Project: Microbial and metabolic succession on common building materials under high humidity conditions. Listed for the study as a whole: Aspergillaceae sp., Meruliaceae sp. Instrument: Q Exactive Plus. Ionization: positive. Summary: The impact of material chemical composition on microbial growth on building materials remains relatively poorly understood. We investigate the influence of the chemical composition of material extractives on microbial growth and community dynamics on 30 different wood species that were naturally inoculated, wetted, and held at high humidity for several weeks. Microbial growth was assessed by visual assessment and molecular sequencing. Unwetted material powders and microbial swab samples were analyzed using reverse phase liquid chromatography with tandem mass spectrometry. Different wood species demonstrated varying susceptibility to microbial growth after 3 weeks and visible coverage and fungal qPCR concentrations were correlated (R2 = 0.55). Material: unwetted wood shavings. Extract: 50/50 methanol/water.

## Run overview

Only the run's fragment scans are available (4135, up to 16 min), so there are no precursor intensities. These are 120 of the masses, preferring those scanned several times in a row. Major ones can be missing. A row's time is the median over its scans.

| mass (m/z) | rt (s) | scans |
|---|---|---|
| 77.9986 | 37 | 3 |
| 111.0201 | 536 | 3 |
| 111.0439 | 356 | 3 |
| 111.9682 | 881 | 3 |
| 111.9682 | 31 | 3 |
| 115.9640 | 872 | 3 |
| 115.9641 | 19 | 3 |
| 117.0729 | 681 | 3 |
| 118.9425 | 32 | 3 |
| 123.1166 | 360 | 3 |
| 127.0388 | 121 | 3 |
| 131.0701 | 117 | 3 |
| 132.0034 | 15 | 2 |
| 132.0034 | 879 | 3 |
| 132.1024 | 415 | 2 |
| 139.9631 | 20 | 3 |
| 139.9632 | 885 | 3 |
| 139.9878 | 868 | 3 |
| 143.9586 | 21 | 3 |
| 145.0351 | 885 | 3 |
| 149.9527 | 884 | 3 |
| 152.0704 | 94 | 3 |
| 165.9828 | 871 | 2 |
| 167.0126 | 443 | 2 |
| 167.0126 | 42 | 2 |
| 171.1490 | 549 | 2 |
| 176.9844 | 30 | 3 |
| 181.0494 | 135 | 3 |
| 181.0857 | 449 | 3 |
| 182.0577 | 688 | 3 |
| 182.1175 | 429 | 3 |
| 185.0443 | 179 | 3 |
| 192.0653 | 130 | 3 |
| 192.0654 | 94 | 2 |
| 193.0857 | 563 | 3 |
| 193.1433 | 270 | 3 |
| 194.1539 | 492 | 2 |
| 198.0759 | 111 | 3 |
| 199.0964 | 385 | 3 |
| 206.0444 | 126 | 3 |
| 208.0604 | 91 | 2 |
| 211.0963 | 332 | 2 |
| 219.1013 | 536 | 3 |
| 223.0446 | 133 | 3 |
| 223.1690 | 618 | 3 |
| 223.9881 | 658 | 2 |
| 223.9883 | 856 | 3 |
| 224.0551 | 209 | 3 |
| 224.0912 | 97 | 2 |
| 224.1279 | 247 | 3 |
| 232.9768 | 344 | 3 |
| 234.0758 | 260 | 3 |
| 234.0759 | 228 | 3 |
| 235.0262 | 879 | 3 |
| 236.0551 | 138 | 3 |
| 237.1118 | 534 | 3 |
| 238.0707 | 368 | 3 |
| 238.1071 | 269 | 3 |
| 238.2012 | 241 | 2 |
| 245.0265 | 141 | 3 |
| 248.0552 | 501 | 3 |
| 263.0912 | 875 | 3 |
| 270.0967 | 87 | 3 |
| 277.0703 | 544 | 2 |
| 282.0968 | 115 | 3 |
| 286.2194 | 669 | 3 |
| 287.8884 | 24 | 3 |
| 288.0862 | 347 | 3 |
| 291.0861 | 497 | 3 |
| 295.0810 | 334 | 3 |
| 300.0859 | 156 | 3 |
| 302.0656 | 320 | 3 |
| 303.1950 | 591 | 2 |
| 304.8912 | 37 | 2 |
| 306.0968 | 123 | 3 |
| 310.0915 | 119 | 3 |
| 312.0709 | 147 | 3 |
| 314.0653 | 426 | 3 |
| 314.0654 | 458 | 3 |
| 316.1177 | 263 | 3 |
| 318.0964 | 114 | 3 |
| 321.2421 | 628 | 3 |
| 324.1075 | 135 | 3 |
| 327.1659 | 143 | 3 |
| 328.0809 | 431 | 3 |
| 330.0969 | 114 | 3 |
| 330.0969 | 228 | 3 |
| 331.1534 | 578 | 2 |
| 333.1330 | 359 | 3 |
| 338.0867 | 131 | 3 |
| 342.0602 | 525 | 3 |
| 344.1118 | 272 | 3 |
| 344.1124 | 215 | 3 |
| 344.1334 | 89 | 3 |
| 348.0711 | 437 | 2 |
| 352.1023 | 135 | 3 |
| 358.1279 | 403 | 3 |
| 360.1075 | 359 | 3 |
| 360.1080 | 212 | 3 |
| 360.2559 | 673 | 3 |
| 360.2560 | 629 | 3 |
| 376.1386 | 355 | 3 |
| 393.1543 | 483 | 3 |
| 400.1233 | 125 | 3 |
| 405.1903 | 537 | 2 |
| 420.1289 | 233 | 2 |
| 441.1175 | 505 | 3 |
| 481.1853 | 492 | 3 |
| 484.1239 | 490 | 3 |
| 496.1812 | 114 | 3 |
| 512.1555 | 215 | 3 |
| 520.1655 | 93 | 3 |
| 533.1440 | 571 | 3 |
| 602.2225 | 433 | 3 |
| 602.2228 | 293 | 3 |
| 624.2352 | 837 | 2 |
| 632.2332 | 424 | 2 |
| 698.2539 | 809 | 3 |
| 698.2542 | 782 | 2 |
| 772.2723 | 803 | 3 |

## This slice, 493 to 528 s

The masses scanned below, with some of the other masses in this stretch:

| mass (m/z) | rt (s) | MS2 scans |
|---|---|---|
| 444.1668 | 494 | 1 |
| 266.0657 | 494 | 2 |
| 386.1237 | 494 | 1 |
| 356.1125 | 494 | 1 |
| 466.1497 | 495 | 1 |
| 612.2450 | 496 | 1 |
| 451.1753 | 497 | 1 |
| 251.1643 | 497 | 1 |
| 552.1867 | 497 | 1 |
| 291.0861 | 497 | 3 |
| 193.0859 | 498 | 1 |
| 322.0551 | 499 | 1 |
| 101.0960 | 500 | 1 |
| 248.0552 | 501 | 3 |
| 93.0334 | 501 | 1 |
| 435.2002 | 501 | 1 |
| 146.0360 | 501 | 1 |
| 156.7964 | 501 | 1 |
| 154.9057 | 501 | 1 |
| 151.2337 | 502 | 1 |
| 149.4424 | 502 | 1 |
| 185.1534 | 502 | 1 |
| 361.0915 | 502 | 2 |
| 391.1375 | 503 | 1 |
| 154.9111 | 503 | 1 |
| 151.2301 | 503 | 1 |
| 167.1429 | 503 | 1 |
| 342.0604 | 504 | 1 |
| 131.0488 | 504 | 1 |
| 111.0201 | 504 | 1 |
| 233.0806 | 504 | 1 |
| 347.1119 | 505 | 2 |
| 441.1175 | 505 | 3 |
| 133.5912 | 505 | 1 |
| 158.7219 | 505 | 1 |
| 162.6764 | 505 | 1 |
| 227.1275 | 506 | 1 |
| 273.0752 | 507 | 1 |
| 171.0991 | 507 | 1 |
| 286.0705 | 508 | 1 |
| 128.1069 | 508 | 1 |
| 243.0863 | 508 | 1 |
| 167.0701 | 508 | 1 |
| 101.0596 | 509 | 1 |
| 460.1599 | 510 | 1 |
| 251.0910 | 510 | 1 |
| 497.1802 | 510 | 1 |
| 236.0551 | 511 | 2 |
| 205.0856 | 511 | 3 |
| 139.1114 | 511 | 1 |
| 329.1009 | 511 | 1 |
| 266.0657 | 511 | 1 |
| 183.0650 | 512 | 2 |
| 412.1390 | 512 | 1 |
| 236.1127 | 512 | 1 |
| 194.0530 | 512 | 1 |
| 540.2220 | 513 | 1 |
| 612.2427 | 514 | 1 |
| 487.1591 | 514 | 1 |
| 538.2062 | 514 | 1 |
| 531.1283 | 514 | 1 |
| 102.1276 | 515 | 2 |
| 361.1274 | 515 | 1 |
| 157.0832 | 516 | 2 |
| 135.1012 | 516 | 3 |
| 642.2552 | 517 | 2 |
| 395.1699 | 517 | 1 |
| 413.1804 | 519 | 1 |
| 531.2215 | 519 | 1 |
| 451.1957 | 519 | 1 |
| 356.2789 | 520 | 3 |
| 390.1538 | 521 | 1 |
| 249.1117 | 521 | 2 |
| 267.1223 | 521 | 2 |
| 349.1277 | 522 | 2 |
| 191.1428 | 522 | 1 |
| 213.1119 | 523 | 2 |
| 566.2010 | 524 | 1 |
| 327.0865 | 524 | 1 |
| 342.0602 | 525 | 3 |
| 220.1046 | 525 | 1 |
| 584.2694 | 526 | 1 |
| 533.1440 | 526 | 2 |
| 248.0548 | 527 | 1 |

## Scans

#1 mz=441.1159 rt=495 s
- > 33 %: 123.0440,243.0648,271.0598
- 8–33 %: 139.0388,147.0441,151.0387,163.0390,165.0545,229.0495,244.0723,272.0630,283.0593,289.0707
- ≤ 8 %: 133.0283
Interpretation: Ion C23H21O9+, likely [M+H]+ of C23H20O9; structure open. Estimated probability 0.92. Likely class: Flavonoids.
Assigned peaks: m/z 289.0707 C15H13O6+ | m/z 283.0593 C16H11O5+ | m/z 271.0598 C15H11O5+ | m/z 244.0723 C14H12O4+• | m/z 243.0648 C14H11O4+ | m/z 229.0495 C13H9O4+ | m/z 165.0545 C9H9O3+ | m/z 163.0390 C9H7O3+ | m/z 151.0387 C8H7O3+ | m/z 147.0441 C9H7O2+ | m/z 139.0388 C7H7O3+ | m/z 133.0283 C8H5O2+ | m/z 123.0440 C7H7O2+

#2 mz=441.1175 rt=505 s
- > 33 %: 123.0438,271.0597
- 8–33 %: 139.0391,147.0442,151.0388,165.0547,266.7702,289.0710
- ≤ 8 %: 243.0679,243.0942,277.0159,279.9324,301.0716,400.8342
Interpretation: Ion C23H21O9+, likely [M+H]+ of C23H20O9; structure open. Estimated probability 0.91.
Assigned peaks: m/z 301.0716 C16H13O6+ | m/z 289.0710 C15H13O6+ | m/z 271.0597 C15H11O5+ | m/z 165.0547 C9H9O3+ | m/z 151.0388 C8H7O3+ | m/z 147.0442 C9H7O2+ | m/z 139.0391 C7H7O3+ | m/z 123.0438 C7H7O2+

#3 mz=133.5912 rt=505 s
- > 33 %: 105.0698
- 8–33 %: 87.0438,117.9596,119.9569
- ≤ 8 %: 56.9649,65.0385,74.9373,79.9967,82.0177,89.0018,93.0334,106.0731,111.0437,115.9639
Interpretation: No confident formula. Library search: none.

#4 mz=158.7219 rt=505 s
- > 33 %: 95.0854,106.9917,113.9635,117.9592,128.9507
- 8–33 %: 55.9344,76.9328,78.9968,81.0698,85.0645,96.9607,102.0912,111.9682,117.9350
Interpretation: No confident formula. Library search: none.

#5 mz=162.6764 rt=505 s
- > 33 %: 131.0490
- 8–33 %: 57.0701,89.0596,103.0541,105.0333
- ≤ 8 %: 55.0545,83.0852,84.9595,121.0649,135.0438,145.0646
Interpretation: No confident formula. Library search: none.

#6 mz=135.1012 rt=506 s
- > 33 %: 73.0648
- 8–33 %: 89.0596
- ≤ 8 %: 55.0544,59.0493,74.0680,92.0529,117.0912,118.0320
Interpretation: [M+H]+ of C6H14O3, probably 2-(2-Ethoxyethoxy)ethanol, CCOCCOCCO. Estimated probability 0.80. Likely class: Organooxygen compounds.
Assigned peaks: m/z 89.0596 C4H9O2+ loss of C2H6O | m/z 73.0648 C4H9O+ from *CCOCC
Candidates for C6H14O3 [M+H]+, with the chance of each: 2-(2-Ethoxyethoxy)ethanol, CCOCCOCCO 80% | something else 20%

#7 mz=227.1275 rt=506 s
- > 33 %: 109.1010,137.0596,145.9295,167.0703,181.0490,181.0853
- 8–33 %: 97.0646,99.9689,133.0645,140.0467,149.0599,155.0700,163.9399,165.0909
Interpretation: Ion C12H19O4+, likely [M+H]+ of C12H18O4; structure open. Estimated probability 0.98.
Assigned peaks: m/z 181.0853 C10H13O3+ loss of C2H6O | m/z 167.0703 C9H11O3+ loss of C3H8O | m/z 165.0909 C10H13O2+ loss of C2H6O2 | m/z 155.0700 C8H11O3+ loss of C4H8O | m/z 149.0599 C9H9O2+ | m/z 140.0467 C7H8O3+• | m/z 137.0596 C8H9O2+ loss of C4H10O2 | m/z 133.0645 C9H9O+ | m/z 109.1010 C8H13+ | m/z 97.0646 C6H9O+

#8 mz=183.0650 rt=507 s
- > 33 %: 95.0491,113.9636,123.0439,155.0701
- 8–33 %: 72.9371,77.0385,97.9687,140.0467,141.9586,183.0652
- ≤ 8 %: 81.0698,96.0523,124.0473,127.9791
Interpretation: Ion C9H11O4+, likely [M+H]+ of C9H10O4; structure open. Estimated probability 0.99. Likely class: Phenols.
Assigned peaks: m/z 183.0652 C9H11O4+ precursor | m/z 155.0701 C8H11O3+ loss of CO | m/z 140.0467 C7H8O3+• | m/z 123.0439 C7H7O2+ loss of C2H4O2 | m/z 95.0491 C6H7O+ loss of C3H4O3 | m/z 81.0698 C6H9+ | m/z 77.0385 C6H5+
Candidates for C9H10O4 [M+H]+, with the chance of each: Syringaldehyde, COc1cc(C=O)cc(OC)c1O 38% | something else 62%

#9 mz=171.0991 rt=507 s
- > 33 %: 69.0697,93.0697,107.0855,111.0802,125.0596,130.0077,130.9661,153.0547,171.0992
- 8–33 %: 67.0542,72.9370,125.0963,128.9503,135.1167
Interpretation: Composition C7H16NaO3+; not identified further. This ion alone may not settle the call. Much of the strong signal is not assigned to this ion.

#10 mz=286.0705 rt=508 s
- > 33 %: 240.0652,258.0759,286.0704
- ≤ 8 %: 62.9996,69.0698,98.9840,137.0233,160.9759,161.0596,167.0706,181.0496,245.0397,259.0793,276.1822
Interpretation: Ion C15H12NO5+, likely [M+H]+ of C15H11NO5; structure open. Estimated probability 0.84.
Assigned peaks: m/z 286.0704 C15H12NO5+ precursor | m/z 258.0759 C14H12NO4+ loss of CO | m/z 240.0652 C14H10NO3+ loss of CH2O2 | m/z 181.0496 C9H9O4+ | m/z 161.0596 C10H9O2+

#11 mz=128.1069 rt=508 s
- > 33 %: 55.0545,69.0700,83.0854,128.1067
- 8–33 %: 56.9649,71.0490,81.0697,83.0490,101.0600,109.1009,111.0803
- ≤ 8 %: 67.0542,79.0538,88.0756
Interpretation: Composition C7H14NO+; not identified further. Estimated probability 0.99.
Assigned peaks: m/z 128.1067 C7H14NO+ precursor | m/z 111.0803 C7H11O+ loss of NH3 | m/z 88.0756 C4H10NO+ loss of C3H4 | m/z 83.0854 C6H11+ loss of CH3NO | m/z 83.0490 C5H7O+ loss of C2H7N | m/z 81.0697 C6H9+ loss of CH5NO | m/z 79.0538 C6H7+ | m/z 71.0490 C4H7O+ loss of C3H7N | m/z 69.0700 C5H9+ loss of C2H5NO | m/z 67.0542 C5H7+ loss of C2H7NO | m/z 55.0545 C4H7+ loss of C3H7NO

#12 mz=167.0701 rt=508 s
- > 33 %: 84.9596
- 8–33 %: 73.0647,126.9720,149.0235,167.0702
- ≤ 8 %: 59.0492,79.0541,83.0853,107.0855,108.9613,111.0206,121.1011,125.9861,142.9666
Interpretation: Composition C9H11O3+; not identified further. Possibly formed in the source. Much of the strong signal is not assigned to this ion.

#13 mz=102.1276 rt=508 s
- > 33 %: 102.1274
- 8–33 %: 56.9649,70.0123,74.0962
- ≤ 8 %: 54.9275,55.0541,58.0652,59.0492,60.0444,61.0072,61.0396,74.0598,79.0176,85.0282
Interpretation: Composition C6H16N+; not identified further.

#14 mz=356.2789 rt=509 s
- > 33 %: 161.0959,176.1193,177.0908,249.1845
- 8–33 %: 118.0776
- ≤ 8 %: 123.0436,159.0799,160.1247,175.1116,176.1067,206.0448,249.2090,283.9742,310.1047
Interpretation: Ion formula probably C20H38NO4+. Estimated probability 0.78.
Assigned peaks: m/z 177.0908 C11H13O2+ | m/z 176.1193 C12H16O+• | m/z 176.1067 C11H14NO+ | m/z 175.1116 C12H15O+ | m/z 161.0959 C11H13O+ | m/z 159.0799 C11H11O+ | m/z 123.0436 C7H7O2+ | m/z 118.0776 C9H10+•

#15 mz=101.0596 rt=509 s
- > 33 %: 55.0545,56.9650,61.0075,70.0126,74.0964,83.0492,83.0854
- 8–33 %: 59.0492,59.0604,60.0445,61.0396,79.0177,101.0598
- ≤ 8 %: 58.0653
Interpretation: Ion C5H9O2+, likely [M+H]+ of C5H8O2; structure open. Much of the strong signal is not assigned to this ion.

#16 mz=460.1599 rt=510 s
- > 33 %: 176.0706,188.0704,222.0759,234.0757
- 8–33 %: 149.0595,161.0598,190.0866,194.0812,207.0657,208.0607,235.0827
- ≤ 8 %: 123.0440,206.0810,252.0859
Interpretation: Ion formula probably C23H26NO9+. Estimated probability 0.64.
Assigned peaks: m/z 252.0859 C12H14NO5+ | m/z 235.0827 C12H13NO4+• | m/z 234.0757 C12H12NO4+ | m/z 222.0759 C11H12NO4+ | m/z 208.0607 C10H10NO4+ | m/z 207.0657 C11H11O4+ | m/z 206.0810 C11H12NO3+ | m/z 194.0812 C10H12NO3+ | m/z 190.0866 C11H12NO2+ | m/z 188.0704 C11H10NO2+ | m/z 176.0706 C10H10NO2+ | m/z 161.0598 C10H9O2+ | m/z 149.0595 C9H9O2+ | m/z 123.0440 C7H7O2+

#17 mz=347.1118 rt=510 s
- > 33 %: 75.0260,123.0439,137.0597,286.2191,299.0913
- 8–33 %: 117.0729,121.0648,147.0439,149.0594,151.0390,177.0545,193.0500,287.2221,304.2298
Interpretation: Ion C18H19O7+, likely [M+H]+ of C18H18O7; structure open. Estimated probability 0.81.
Assigned peaks: m/z 299.0913 C17H15O5+ loss of CH4O2 | m/z 193.0500 C10H9O4+ | m/z 177.0545 C10H9O3+ | m/z 151.0390 C8H7O3+ | m/z 149.0594 C9H9O2+ | m/z 147.0439 C9H7O2+ | m/z 137.0597 C8H9O2+ | m/z 123.0439 C7H7O2+ | m/z 121.0648 C8H9O+

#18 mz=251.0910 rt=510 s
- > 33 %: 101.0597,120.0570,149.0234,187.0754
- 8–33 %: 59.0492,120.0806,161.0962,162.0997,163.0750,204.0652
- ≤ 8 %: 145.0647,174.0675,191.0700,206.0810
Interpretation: Ion C13H15O5+, likely [M+H]+ of C13H14O5; structure open. Estimated probability 0.95.
Assigned peaks: m/z 191.0700 C11H11O3+ loss of C2H4O2 | m/z 187.0754 C12H11O2+ loss of CH2O2 + H2O | m/z 163.0750 C10H11O2+ loss of C3H4O3 | m/z 161.0962 C11H13O+ loss of C2H2O4 | m/z 149.0234 C8H5O3+ | m/z 145.0647 C10H9O+ | m/z 120.0570 C8H8O+• | m/z 101.0597 C5H9O2+ | m/z 59.0492 C3H7O+

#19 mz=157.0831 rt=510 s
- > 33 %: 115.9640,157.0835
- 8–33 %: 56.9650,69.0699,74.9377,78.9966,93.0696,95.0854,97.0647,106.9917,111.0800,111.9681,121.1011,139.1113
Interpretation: Ion formula probably C6H14NaO3+. This spectrum alone may not be enough to confirm it. Much of the strong signal is not assigned to this ion.

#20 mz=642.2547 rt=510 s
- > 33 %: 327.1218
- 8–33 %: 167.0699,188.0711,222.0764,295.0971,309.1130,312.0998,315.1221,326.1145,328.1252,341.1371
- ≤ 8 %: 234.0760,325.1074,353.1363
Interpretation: Tentative formulas, best first: C33H40NO12+ 0.50. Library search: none.

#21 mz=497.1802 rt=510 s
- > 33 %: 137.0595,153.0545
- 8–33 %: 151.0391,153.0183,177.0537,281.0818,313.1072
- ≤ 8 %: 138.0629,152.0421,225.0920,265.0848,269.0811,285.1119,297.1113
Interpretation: Ion formula probably C27H29O9+. Estimated probability 0.51.
Assigned peaks: m/z 313.1072 C18H17O5+ | m/z 297.1113 C18H17O4+ | m/z 281.0818 C17H13O4+ | m/z 269.0811 C16H13O4+ | m/z 177.0537 C10H9O3+ | m/z 153.0545 C8H9O3+ | m/z 153.0183 C7H5O4+ | m/z 151.0391 C8H7O3+ | m/z 137.0595 C8H9O2+

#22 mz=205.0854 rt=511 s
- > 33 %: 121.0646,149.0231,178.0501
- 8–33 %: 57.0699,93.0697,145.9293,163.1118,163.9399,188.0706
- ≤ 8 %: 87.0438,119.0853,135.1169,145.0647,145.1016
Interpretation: Ion formula probably C12H13O3+. Estimated probability 0.81.
Assigned peaks: m/z 149.0231 C8H5O3+ loss of C4H8 | m/z 145.0647 C10H9O+ loss of C2H4O2 | m/z 121.0646 C8H9O+ loss of C4H4O2 | m/z 119.0853 C9H11+ loss of C3H2O3 | m/z 93.0697 C7H9+ | m/z 87.0438 C4H7O2+ | m/z 57.0699 C4H9+

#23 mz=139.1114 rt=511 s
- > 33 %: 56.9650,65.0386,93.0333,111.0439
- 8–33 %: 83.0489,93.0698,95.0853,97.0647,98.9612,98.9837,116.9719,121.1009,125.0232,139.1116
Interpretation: Composition C9H15O+; not identified further. Much of the strong signal is not assigned to this ion.

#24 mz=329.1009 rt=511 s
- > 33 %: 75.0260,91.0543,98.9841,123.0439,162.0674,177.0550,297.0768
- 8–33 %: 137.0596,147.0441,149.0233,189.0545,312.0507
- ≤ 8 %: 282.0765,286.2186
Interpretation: Ion C18H17O6+, likely [M+H]+ of C18H16O6; structure open. Estimated probability 0.74.
Assigned peaks: m/z 297.0768 C17H13O5+ loss of CH4O | m/z 189.0545 C11H9O3+ | m/z 177.0550 C10H9O3+ | m/z 162.0674 C10H10O2+• | m/z 149.0233 C8H5O3+ | m/z 147.0441 C9H7O2+ | m/z 137.0596 C8H9O2+ | m/z 123.0439 C7H7O2+ | m/z 91.0543 C7H7+

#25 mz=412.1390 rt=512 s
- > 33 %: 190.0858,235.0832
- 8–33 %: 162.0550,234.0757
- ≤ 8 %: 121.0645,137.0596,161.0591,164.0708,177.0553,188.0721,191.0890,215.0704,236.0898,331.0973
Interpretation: Ion formula probably C22H22NO7+. Estimated probability 0.61.
Assigned peaks: m/z 331.0973 C21H15O4+ | m/z 235.0832 C12H13NO4+• | m/z 234.0757 C12H12NO4+ | m/z 215.0704 C13H11O3+ | m/z 190.0858 C11H12NO2+ | m/z 177.0553 C10H9O3+ | m/z 162.0550 C9H8NO2+ | m/z 161.0591 C10H9O2+

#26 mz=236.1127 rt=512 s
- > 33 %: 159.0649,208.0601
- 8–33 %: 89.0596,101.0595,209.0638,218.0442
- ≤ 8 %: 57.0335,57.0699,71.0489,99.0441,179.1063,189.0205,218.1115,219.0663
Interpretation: Ion C9H18NO6+, likely [M+NH4]+ of C9H14O6; structure open.

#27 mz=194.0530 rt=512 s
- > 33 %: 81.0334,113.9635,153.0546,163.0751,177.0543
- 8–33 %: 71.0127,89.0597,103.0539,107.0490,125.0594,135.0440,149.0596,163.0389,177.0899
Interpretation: Ion formula probably C10H9O4+. The selected precursor is its M+1 isotope peak.

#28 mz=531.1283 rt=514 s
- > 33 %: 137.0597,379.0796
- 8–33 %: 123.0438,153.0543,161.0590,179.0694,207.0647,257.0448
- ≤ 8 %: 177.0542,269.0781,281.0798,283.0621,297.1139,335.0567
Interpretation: Ion C29H23O10+, likely [M+H]+ of C29H22O10; structure open. Estimated probability 0.86.
Assigned peaks: m/z 379.0796 C21H15O7+ | m/z 281.0798 C17H13O4+ | m/z 257.0448 C14H9O5+ | m/z 207.0647 C11H11O4+ | m/z 179.0694 C10H11O3+ | m/z 177.0542 C10H9O3+ | m/z 161.0590 C10H9O2+ | m/z 153.0543 C8H9O3+ | m/z 137.0597 C8H9O2+ | m/z 123.0438 C7H7O2+
Candidates for C29H22O10 [M+H]+, with the chance of each: Oc1cc(O)cc(-c2c(-c3ccc(O)cc3O)oc3c4c(cc(O)c23)OC(c2ccc(O)c(O)c2)C(O)C4)c1 (in silico) 5% | O=C1c2c(cc(O)c3c2OC(c2ccc(O)cc2)C3c2cc(O)cc(O)c2)OC(c2ccc(O)c(O)c2)C1O 4% | Oc1cc(O)cc(-c2c(-c3ccc(O)c(O)c3)oc3c4c(cc(O)c23)OC(c2ccc(O)c(O)c2)C(O)C4)c1 (in silico) 4% | something else 87%

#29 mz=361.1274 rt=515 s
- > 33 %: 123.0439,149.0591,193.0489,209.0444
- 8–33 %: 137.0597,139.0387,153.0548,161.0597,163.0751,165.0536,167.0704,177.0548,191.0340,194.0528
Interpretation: Ion C19H21O7+, likely [M+H]+ of C19H20O7; structure open. Estimated probability 0.75.
Assigned peaks: m/z 209.0444 C10H9O5+ | m/z 193.0489 C10H9O4+ | m/z 191.0340 C10H7O4+ | m/z 177.0548 C10H9O3+ | m/z 167.0704 C9H11O3+ | m/z 165.0536 C9H9O3+ | m/z 163.0751 C10H11O2+ | m/z 161.0597 C10H9O2+ | m/z 153.0548 C8H9O3+ | m/z 149.0591 C9H9O2+ | m/z 139.0387 C7H7O3+ | m/z 137.0597 C8H9O2+ | m/z 123.0439 C7H7O2+

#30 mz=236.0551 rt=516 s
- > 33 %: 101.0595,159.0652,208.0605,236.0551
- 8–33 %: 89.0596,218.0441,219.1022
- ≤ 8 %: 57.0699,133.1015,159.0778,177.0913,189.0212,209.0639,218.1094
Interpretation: Ion C11H10NO5+, likely [M+H]+ of C11H9NO5; structure open.

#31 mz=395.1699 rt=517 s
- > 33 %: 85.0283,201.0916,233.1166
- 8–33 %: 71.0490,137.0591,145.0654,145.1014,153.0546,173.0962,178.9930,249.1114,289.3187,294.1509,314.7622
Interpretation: Ion formula probably C20H27O8+. Estimated probability 0.81.
Assigned peaks: m/z 249.1114 C14H17O4+ | m/z 233.1166 C14H17O3+ | m/z 201.0916 C13H13O2+ | m/z 173.0962 C12H13O+ | m/z 153.0546 C8H9O3+ | m/z 145.1014 C11H13+ | m/z 145.0654 C10H9O+ | m/z 137.0591 C8H9O2+ | m/z 85.0283 C4H5O2+ | m/z 71.0490 C4H7O+

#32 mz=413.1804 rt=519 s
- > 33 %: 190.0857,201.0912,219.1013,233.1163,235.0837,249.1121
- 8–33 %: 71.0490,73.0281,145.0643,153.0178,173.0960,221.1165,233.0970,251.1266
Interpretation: Ion formula probably C20H29O9+. Estimated probability 0.81.
Assigned peaks: m/z 251.1266 C14H19O4+ | m/z 249.1121 C14H17O4+ | m/z 233.1163 C14H17O3+ | m/z 221.1165 C13H17O3+ | m/z 219.1013 C13H15O3+ | m/z 201.0912 C13H13O2+ | m/z 173.0960 C12H13O+ | m/z 153.0178 C7H5O4+ | m/z 145.0643 C10H9O+ | m/z 73.0281 C3H5O2+ | m/z 71.0490 C4H7O+

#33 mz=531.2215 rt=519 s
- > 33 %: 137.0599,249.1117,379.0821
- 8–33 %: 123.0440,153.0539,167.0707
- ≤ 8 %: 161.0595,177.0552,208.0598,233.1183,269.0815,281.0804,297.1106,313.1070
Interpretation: By mass alone: 167.0707 C9H11O3+, 137.0599 C8H9O2+, 123.0440 C7H7O2+. No confident formula. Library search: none.

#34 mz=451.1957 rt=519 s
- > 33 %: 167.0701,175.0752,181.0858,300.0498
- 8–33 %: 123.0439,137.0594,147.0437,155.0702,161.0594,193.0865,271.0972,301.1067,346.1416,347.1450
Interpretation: Ion C23H31O9+, likely [M+H]+ of C23H30O9; structure open. Estimated probability 0.90.
Assigned peaks: m/z 346.1416 C19H22O6+• | m/z 301.1067 C17H17O5+ | m/z 271.0972 C16H15O4+ | m/z 193.0865 C11H13O3+ | m/z 181.0858 C10H13O3+ | m/z 175.0752 C11H11O2+ | m/z 167.0701 C9H11O3+ | m/z 161.0594 C10H9O2+ | m/z 155.0702 C8H11O3+ | m/z 147.0437 C9H7O2+ | m/z 137.0594 C8H9O2+ | m/z 123.0439 C7H7O2+

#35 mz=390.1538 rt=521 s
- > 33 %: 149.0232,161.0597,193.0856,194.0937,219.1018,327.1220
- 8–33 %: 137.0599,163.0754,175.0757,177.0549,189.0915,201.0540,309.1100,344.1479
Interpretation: Composition C20H24NO7+; not identified further. Estimated probability 0.99.
Assigned peaks: m/z 344.1479 C19H22NO5+ loss of CH2O2 | m/z 327.1220 C19H19O5+ loss of CH5NO2 | m/z 219.1018 C13H15O3+ | m/z 201.0540 C12H9O3+ | m/z 194.0937 C11H14O3+• | m/z 193.0856 C11H13O3+ | m/z 189.0915 C12H13O2+ | m/z 177.0549 C10H9O3+ | m/z 175.0757 C11H11O2+ | m/z 163.0754 C10H11O2+ | m/z 161.0597 C10H9O2+ | m/z 149.0232 C8H5O3+ | m/z 137.0599 C8H9O2+

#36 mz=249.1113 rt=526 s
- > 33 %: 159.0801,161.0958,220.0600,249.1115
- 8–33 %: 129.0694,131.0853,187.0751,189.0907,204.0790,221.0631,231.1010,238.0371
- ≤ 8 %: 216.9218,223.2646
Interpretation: Composition C14H17O4+; not identified further. Estimated probability 1.00.
Assigned peaks: m/z 249.1115 C14H17O4+ precursor | m/z 231.1010 C14H15O3+ loss of H2O | m/z 189.0907 C12H13O2+ loss of C2H4O2 | m/z 187.0751 C12H11O2+ loss of C2H6O2 | m/z 161.0958 C11H13O+ loss of C3H4O3 | m/z 159.0801 C11H11O+ loss of C3H6O3 | m/z 131.0853 C10H11+ | m/z 129.0694 C10H9+

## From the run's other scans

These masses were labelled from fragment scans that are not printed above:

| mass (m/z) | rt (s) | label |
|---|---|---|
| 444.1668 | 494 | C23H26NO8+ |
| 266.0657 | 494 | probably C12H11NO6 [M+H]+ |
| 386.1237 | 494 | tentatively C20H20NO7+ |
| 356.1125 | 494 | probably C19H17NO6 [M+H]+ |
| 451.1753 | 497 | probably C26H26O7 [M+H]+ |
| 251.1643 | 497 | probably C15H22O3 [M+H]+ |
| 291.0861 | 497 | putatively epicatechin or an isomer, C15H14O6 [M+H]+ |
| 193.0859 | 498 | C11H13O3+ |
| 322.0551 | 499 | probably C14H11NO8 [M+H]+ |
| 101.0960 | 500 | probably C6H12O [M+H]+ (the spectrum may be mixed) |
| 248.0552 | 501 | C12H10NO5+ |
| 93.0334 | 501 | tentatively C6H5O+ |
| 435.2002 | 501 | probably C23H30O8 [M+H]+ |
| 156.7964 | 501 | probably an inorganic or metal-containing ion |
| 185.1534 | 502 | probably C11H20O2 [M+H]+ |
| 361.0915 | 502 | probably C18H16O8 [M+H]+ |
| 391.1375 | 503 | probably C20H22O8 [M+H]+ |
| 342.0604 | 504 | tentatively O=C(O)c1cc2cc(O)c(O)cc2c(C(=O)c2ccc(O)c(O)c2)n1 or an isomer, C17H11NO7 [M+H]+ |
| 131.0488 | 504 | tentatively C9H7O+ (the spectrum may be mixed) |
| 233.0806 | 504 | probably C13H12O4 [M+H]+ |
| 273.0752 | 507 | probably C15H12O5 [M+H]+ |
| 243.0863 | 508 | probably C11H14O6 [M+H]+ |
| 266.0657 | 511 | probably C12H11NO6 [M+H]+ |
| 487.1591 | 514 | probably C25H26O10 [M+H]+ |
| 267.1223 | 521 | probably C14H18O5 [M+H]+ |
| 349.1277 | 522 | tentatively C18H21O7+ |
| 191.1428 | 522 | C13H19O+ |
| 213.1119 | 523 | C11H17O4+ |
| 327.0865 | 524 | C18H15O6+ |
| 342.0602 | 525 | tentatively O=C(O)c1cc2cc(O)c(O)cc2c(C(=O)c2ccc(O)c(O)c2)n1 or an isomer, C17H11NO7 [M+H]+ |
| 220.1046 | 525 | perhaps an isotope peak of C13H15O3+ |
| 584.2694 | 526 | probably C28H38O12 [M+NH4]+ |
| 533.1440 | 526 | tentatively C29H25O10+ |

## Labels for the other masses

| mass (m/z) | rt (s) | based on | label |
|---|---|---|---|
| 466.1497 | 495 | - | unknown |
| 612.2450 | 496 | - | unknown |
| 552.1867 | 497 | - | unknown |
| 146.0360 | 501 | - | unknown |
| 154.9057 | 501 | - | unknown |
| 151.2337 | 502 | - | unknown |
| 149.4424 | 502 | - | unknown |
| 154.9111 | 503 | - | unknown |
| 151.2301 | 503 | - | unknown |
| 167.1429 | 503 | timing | probably [M+H-H2O]+ of the molecule that gives 185.1534 (C11H20O2) |
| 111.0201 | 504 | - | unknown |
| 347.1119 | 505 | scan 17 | probably C18H18O7 [M+H]+ |
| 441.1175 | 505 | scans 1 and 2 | probably C23H20O9 [M+H]+ |
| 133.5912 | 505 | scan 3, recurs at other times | unknown (perhaps background, or a peak's tail) |
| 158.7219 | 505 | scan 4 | unknown |
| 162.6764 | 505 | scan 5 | unknown |
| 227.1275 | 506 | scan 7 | probably C12H18O4 [M+H]+ |
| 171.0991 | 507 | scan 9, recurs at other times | probably C7H16NaO3+ (the spectrum may be mixed) (perhaps background, or a peak's tail) |
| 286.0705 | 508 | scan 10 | probably C15H11NO5 [M+H]+ |
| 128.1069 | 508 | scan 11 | C7H14NO+ |
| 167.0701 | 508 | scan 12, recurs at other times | probably C9H11O3+ (the spectrum may be mixed) (perhaps background, or a peak's tail) |
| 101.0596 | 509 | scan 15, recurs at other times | probably C5H8O2 [M+H]+ (the spectrum may be mixed) (perhaps background, or a peak's tail) |
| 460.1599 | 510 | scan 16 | tentatively C23H26NO9+ |
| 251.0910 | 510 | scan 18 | probably C13H14O5 [M+H]+ |
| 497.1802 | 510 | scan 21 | tentatively C27H29O9+ |
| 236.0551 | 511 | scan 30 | probably C11H9NO5 [M+H]+ |
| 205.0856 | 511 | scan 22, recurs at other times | tentatively C12H13O3+ (perhaps background, or a peak's tail) |
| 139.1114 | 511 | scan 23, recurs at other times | probably C9H15O+ (the spectrum may be mixed) (perhaps background, or a peak's tail) |
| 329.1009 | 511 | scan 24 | probably C18H16O6 [M+H]+ |
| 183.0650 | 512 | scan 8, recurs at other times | probably C9H10O4 [M+H]+ (perhaps background, or a peak's tail) |
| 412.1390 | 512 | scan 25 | tentatively C22H22NO7+ |
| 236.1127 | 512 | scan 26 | probably C9H14O6 [M+NH4]+ |
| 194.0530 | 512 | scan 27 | perhaps an isotope peak of C10H9O4+ |
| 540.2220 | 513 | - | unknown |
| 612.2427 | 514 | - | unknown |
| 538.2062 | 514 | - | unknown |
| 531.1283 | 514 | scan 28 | probably C29H22O10 [M+H]+ |
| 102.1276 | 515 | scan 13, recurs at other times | probably C6H16N+ (perhaps background, or a peak's tail) |
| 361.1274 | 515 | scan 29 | probably C19H20O7 [M+H]+ |
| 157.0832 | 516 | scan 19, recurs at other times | tentatively C6H14NaO3+ (the spectrum may be mixed) (perhaps background, or a peak's tail) |
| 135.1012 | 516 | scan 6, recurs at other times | likely 2-(2-Ethoxyethoxy)ethanol, C6H14O3 [M+H]+, usually a lab contaminant (perhaps background, or a peak's tail) |
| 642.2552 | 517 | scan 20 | unknown |
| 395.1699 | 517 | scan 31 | tentatively C20H27O8+ |
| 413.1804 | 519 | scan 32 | tentatively C20H29O9+ |
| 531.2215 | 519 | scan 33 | unknown |
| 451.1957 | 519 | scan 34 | probably C23H30O9 [M+H]+ |
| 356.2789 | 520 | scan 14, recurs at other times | tentatively C20H38NO4+ (perhaps background, or a peak's tail) |
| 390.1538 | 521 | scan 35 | C20H24NO7+ |
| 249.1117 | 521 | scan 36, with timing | probably [M+H-H2O]+ of the molecule that gives 267.1223 (C14H18O5) |
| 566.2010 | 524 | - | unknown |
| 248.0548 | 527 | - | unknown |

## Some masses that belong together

- At 502 s, 2 masses probably come from one molecule, C11H20O2: 185.1534 [M+H]+ and 167.1429 [M+H-H2O]+.
- At 521 s, 2 masses probably come from one molecule, C14H18O5: 267.1223 [M+H]+ and 249.1117 [M+H-H2O]+.